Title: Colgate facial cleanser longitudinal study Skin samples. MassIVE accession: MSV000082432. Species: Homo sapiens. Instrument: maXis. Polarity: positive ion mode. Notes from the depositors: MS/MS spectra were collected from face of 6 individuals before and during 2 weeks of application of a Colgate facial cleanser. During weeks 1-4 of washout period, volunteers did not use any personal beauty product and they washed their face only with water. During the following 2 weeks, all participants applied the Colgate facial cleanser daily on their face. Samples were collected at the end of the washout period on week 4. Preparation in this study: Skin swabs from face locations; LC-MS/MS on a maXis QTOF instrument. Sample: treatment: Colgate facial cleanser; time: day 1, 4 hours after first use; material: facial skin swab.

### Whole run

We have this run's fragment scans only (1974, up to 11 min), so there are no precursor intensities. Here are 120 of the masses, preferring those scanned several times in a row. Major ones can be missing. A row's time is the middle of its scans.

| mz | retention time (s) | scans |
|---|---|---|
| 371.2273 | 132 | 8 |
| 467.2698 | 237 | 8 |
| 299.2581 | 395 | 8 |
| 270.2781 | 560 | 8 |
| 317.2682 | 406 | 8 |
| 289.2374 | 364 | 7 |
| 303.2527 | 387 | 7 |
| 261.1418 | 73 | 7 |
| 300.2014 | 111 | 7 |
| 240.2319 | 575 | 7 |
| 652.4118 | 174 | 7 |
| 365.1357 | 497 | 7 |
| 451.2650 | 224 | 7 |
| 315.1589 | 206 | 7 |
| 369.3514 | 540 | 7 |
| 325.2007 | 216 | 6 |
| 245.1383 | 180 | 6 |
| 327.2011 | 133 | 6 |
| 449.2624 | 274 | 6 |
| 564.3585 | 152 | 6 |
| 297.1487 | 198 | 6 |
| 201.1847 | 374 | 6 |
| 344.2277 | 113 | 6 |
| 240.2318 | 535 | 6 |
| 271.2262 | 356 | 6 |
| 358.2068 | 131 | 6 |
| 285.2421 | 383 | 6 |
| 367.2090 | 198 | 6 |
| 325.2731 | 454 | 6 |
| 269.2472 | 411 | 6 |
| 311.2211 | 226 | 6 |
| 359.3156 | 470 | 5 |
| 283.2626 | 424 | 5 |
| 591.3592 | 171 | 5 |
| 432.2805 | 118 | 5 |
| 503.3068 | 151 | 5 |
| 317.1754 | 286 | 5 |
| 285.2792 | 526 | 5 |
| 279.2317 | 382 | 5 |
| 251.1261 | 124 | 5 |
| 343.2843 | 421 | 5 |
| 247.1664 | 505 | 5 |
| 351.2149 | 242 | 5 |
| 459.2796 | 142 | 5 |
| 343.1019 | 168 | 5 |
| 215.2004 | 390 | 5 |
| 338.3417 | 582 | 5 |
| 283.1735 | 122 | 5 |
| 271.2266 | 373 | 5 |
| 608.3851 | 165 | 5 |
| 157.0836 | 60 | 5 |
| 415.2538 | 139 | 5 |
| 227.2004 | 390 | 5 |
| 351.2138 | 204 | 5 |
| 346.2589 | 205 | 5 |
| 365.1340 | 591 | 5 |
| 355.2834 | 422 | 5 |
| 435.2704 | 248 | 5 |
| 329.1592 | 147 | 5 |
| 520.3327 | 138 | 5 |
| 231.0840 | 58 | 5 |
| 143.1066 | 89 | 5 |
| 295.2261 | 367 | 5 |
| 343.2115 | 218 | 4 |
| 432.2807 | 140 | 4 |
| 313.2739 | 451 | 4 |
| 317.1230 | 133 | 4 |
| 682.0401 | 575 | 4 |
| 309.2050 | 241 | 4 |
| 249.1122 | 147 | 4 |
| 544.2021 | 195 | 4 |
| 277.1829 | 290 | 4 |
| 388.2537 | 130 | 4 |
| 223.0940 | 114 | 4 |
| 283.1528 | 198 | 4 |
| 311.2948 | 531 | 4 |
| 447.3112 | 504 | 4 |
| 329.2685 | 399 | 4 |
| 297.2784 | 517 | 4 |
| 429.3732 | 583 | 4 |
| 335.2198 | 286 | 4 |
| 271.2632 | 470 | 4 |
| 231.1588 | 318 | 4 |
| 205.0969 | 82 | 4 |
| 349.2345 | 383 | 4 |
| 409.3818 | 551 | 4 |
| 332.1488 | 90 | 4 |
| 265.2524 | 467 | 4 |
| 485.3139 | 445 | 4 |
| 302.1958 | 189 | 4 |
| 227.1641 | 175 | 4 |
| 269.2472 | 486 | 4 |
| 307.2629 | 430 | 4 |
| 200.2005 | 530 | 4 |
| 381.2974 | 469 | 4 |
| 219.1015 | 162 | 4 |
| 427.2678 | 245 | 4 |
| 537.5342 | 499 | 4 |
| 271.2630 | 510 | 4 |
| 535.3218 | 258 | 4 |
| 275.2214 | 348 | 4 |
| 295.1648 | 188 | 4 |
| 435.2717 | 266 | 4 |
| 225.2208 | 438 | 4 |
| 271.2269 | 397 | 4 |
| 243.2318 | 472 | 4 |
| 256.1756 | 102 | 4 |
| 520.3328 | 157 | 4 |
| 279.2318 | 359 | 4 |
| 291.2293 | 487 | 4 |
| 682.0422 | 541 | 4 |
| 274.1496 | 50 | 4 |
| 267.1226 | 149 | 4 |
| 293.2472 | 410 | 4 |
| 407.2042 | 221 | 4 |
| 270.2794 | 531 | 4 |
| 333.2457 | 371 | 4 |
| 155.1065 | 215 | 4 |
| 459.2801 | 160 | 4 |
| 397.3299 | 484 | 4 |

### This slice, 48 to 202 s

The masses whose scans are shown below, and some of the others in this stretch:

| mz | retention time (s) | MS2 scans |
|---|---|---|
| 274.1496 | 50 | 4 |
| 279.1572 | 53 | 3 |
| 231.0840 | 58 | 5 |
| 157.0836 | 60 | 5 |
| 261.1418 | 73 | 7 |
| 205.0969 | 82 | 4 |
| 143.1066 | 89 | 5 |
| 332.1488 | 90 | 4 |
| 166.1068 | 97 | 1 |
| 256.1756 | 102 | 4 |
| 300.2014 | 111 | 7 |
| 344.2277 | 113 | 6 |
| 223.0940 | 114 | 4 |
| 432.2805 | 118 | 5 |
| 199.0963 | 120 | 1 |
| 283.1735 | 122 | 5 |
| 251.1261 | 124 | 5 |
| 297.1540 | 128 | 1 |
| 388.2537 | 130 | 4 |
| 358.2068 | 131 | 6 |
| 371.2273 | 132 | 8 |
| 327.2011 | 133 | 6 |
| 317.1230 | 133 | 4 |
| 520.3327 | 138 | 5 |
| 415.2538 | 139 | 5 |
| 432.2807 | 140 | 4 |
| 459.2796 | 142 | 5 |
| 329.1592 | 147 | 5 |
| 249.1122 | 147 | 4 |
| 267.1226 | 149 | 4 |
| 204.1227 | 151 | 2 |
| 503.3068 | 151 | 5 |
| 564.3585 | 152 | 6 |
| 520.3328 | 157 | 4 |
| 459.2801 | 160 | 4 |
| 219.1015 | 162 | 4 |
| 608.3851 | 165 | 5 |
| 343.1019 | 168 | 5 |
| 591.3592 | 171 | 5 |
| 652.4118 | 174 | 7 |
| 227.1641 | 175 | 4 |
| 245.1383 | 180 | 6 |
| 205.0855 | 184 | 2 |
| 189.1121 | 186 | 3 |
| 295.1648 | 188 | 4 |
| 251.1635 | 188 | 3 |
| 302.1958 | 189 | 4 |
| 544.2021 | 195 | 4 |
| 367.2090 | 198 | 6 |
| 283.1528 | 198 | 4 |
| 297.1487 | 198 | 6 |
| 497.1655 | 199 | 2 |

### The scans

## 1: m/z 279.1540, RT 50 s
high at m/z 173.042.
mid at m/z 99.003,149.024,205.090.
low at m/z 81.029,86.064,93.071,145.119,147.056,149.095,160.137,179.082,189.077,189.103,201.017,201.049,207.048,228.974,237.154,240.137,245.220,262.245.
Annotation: Best ion formula, uncertain: C11H23N2O6+. This ion alone may not settle the call. Much of the strong signal is not assigned to this ion.

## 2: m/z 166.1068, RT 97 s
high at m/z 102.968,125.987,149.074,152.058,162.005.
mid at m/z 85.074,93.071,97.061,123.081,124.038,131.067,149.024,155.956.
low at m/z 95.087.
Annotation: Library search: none. Formula: undetermined.

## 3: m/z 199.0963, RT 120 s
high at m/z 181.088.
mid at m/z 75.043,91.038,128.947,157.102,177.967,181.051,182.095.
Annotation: Best ion formula, uncertain: C10H15O4+. A better scan would help confirm this.

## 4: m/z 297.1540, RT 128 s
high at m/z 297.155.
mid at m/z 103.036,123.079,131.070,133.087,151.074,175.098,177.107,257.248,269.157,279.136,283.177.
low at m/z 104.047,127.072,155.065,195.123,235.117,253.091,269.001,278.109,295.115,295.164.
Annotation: Best ion formula, uncertain: C12H25O8+.

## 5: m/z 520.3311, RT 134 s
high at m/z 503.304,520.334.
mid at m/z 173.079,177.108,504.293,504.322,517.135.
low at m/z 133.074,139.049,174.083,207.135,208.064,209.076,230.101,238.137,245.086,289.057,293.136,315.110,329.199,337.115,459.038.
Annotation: Likely undecaethylene glycol, OCCOCCOCCOCCOCCOCCOCCOCCOCCOCCOCCO (C22H46O12, [M+NH4]+). A better scan would help confirm this. Confidence 0.77.
Chance of each structure for C22H46O12 [M+NH4]+: undecaethylene glycol, OCCOCCOCCOCCOCCOCCOCCOCCOCCOCCOCCO: 0.77 | other: 0.23

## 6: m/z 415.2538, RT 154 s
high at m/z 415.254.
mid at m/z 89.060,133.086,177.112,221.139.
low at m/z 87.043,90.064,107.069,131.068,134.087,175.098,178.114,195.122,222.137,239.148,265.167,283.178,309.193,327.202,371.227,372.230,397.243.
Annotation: [M+H]+ of Nonaethylene glycol (C18H38O10); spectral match. OCCOCCOCCOCCOCCOCCOCCOCCOCCO

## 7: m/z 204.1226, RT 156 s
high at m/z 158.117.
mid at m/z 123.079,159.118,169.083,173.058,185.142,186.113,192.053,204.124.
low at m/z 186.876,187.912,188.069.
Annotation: Ion formula C9H18NO4+; adduct and structure open. Confidence 0.99.

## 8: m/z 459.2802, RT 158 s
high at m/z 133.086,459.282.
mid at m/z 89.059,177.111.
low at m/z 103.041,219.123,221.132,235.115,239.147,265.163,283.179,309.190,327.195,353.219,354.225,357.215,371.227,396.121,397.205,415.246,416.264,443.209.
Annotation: Ion formula C20H43O11+; adduct and structure open. Confidence 1.00. Likely class: Organooxygen compounds. Possibly formed in the source.

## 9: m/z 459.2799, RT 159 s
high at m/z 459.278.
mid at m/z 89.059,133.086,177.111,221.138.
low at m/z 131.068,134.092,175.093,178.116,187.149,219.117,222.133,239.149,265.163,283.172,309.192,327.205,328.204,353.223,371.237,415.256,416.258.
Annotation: C20H42O11, [M+H]+: decaethylene glycol or an isomer (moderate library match). OCCOCCOCCOCCOCCOCCOCCOCCOCCOCCO. Belongs to Organooxygen compounds.

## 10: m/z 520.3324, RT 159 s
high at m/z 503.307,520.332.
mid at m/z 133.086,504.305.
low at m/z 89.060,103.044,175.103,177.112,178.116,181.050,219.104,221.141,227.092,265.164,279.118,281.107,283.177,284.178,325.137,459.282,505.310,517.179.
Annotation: Ion formula C22H50NO12+; adduct and structure open. Confidence 1.00. Likely class: Organooxygen compounds.

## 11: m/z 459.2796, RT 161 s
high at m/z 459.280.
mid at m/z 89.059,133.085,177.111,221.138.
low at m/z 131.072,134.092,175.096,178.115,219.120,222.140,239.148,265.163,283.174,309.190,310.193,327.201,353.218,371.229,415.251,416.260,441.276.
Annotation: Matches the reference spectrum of decaethylene glycol. Formula C20H42O11, ion [M+H]+, structure OCCOCCOCCOCCOCCOCCOCCOCCOCCOCCO. Stereochemistry is not determined. Class: Organic oxygen compounds / Organooxygen compounds.

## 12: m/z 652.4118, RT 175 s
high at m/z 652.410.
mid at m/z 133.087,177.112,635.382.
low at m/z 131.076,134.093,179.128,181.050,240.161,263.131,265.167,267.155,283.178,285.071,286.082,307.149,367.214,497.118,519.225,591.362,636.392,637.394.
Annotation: Ion formula C28H62NO15+; adduct and structure open. Confidence 0.90. Likely class: Organooxygen compounds.

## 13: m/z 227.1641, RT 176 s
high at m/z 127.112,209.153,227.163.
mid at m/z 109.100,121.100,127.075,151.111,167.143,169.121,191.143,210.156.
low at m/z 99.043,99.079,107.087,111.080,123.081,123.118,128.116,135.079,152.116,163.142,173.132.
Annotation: Ion formula C13H23O3+; adduct and structure open. Confidence 1.00.

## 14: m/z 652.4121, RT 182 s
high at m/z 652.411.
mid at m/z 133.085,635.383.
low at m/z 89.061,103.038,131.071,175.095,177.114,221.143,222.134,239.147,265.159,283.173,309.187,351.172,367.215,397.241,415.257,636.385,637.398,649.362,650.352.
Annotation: Ion formula C28H62NO15+; adduct and structure open. Confidence 0.98. Likely class: Organooxygen compounds.

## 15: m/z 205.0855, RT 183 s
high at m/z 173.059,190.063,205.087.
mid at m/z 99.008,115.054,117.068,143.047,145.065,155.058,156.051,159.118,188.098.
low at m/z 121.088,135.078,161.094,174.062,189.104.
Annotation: Ion formula C12H13O3+; adduct and structure open. Confidence 1.00.

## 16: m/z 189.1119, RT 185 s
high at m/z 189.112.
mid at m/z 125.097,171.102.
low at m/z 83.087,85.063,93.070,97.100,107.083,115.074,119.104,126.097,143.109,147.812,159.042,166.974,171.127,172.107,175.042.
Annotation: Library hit: Azelaic acid; C9H16O4; [M+H]+; O=C(O)CCCCCCCC(=O)O. (Fatty Acyls)

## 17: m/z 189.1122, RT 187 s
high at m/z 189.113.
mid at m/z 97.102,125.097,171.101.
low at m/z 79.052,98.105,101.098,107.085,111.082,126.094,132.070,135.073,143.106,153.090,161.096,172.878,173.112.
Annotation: [M+H]+ of Azelaic acid (C9H16O4); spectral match. O=C(O)CCCCCCCC(=O)O

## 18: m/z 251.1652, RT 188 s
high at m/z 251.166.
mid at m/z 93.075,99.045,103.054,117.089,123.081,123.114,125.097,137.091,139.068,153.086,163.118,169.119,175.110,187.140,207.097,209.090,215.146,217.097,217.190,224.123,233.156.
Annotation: Ion formula C15H23O3+; adduct and structure open. A better scan would help confirm this.

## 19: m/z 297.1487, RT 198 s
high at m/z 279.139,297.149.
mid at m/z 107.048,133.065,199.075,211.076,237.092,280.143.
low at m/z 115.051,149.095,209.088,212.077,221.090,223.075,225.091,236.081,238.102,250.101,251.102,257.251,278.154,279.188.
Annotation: Ion formula C19H21O3+; adduct and structure open. Confidence 0.97.

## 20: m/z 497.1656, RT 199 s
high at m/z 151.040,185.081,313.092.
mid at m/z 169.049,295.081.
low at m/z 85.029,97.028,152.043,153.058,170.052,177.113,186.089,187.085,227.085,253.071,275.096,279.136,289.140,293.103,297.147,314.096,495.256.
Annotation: Ion C23H29O12+, likely [M+H]+ of C23H28O12; structure open. Confidence 0.97. Likely class: Tannins.
Chance of each structure for C23H28O12 [M+H]+: COc1cc(C(=O)OCC2OC(Oc3cc(OC)c(OC)c(OC)c3)C(O)C(O)C2O)ccc1O: 0.44 | other: 0.56

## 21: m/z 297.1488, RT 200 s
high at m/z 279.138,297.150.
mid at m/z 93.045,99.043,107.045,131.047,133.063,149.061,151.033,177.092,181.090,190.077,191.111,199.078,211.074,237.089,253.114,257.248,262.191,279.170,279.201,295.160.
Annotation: Ion formula C19H21O3+; adduct and structure open. Confidence 0.95.
Chance of each structure for C19H20O3 [M+H]+: Cryptotanshinone, CC1COC2=C1C(=O)C(=O)c1c2ccc2c1CCCC2(C)C: 0.10 | other: 0.90

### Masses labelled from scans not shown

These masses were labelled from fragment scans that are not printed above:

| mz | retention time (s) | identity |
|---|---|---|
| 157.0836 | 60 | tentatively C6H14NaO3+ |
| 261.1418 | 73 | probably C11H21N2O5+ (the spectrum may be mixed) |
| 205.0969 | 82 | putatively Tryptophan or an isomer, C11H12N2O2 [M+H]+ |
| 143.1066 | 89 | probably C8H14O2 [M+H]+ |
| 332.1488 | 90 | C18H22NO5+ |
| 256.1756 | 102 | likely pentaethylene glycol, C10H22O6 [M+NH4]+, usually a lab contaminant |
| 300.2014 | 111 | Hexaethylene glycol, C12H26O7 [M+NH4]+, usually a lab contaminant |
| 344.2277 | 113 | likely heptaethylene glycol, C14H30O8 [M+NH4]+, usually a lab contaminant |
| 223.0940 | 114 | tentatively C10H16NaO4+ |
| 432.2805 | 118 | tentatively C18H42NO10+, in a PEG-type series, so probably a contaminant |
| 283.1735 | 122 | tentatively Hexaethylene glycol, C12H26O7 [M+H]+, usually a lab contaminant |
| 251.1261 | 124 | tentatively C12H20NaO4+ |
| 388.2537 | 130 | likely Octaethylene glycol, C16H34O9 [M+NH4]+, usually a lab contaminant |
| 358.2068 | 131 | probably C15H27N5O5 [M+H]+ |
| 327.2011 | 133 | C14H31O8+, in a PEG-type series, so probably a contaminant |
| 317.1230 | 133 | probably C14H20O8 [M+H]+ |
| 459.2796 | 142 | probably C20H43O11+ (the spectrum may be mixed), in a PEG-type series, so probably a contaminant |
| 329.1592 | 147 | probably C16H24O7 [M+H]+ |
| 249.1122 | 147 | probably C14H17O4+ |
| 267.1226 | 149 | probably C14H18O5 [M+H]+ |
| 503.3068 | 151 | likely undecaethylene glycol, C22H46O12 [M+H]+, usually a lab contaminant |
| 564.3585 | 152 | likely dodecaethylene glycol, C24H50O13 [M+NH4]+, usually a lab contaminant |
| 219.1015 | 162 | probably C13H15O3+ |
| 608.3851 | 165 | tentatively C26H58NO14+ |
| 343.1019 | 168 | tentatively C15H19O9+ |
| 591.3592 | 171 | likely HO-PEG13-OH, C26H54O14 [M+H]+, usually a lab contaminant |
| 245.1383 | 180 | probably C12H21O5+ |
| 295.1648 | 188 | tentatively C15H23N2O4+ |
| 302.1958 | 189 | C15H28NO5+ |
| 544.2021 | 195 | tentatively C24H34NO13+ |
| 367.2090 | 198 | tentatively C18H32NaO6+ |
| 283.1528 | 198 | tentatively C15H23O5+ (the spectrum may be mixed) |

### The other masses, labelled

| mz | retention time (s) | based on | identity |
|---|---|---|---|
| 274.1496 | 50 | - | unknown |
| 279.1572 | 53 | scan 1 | tentatively C11H23N2O6+ (the spectrum may be mixed) |
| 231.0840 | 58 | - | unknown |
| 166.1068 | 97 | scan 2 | unknown |
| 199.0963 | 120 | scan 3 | tentatively C10H15O4+ |
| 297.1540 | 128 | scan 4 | tentatively C12H25O8+ |
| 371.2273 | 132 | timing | probably [M+H]+ of the molecule that gives 388.2537 (likely Octaethylene glycol), usually a lab contaminant |
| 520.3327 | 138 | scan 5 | likely undecaethylene glycol, C22H46O12 [M+NH4]+, usually a lab contaminant |
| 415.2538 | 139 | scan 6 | putatively Nonaethylene glycol, C18H38O10 [M+H]+, usually a lab contaminant |
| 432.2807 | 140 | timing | probably [M+NH4]+ of the molecule that gives 415.2538 (putatively Nonaethylene glycol), usually a lab contaminant |
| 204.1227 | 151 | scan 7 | C9H18NO4+ |
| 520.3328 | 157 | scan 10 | C22H50NO12+ |
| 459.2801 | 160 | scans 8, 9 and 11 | putatively decaethylene glycol, C20H42O11 [M+H]+, usually a lab contaminant |
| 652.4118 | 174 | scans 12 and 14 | C28H62NO15+ |
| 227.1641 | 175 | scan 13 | C13H23O3+ |
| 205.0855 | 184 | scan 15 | C12H13O3+ |
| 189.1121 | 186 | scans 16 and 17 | putatively Azelaic acid, C9H16O4 [M+H]+ |
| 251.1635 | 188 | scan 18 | probably C15H23O3+ |
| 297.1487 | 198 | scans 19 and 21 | C19H21O3+ |
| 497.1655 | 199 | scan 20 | probably C23H28O12 [M+H]+ |

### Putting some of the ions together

- At 130 s, 2 masses probably come from one molecule, likely Octaethylene glycol (C16H34O9), usually a lab contaminant: 388.2537 [M+NH4]+ and 371.2273 [M+H]+.
- At 139 s, 2 masses probably come from one molecule, putatively Nonaethylene glycol (C18H38O10), usually a lab contaminant: 415.2538 [M+H]+ and 432.2807 [M+NH4]+.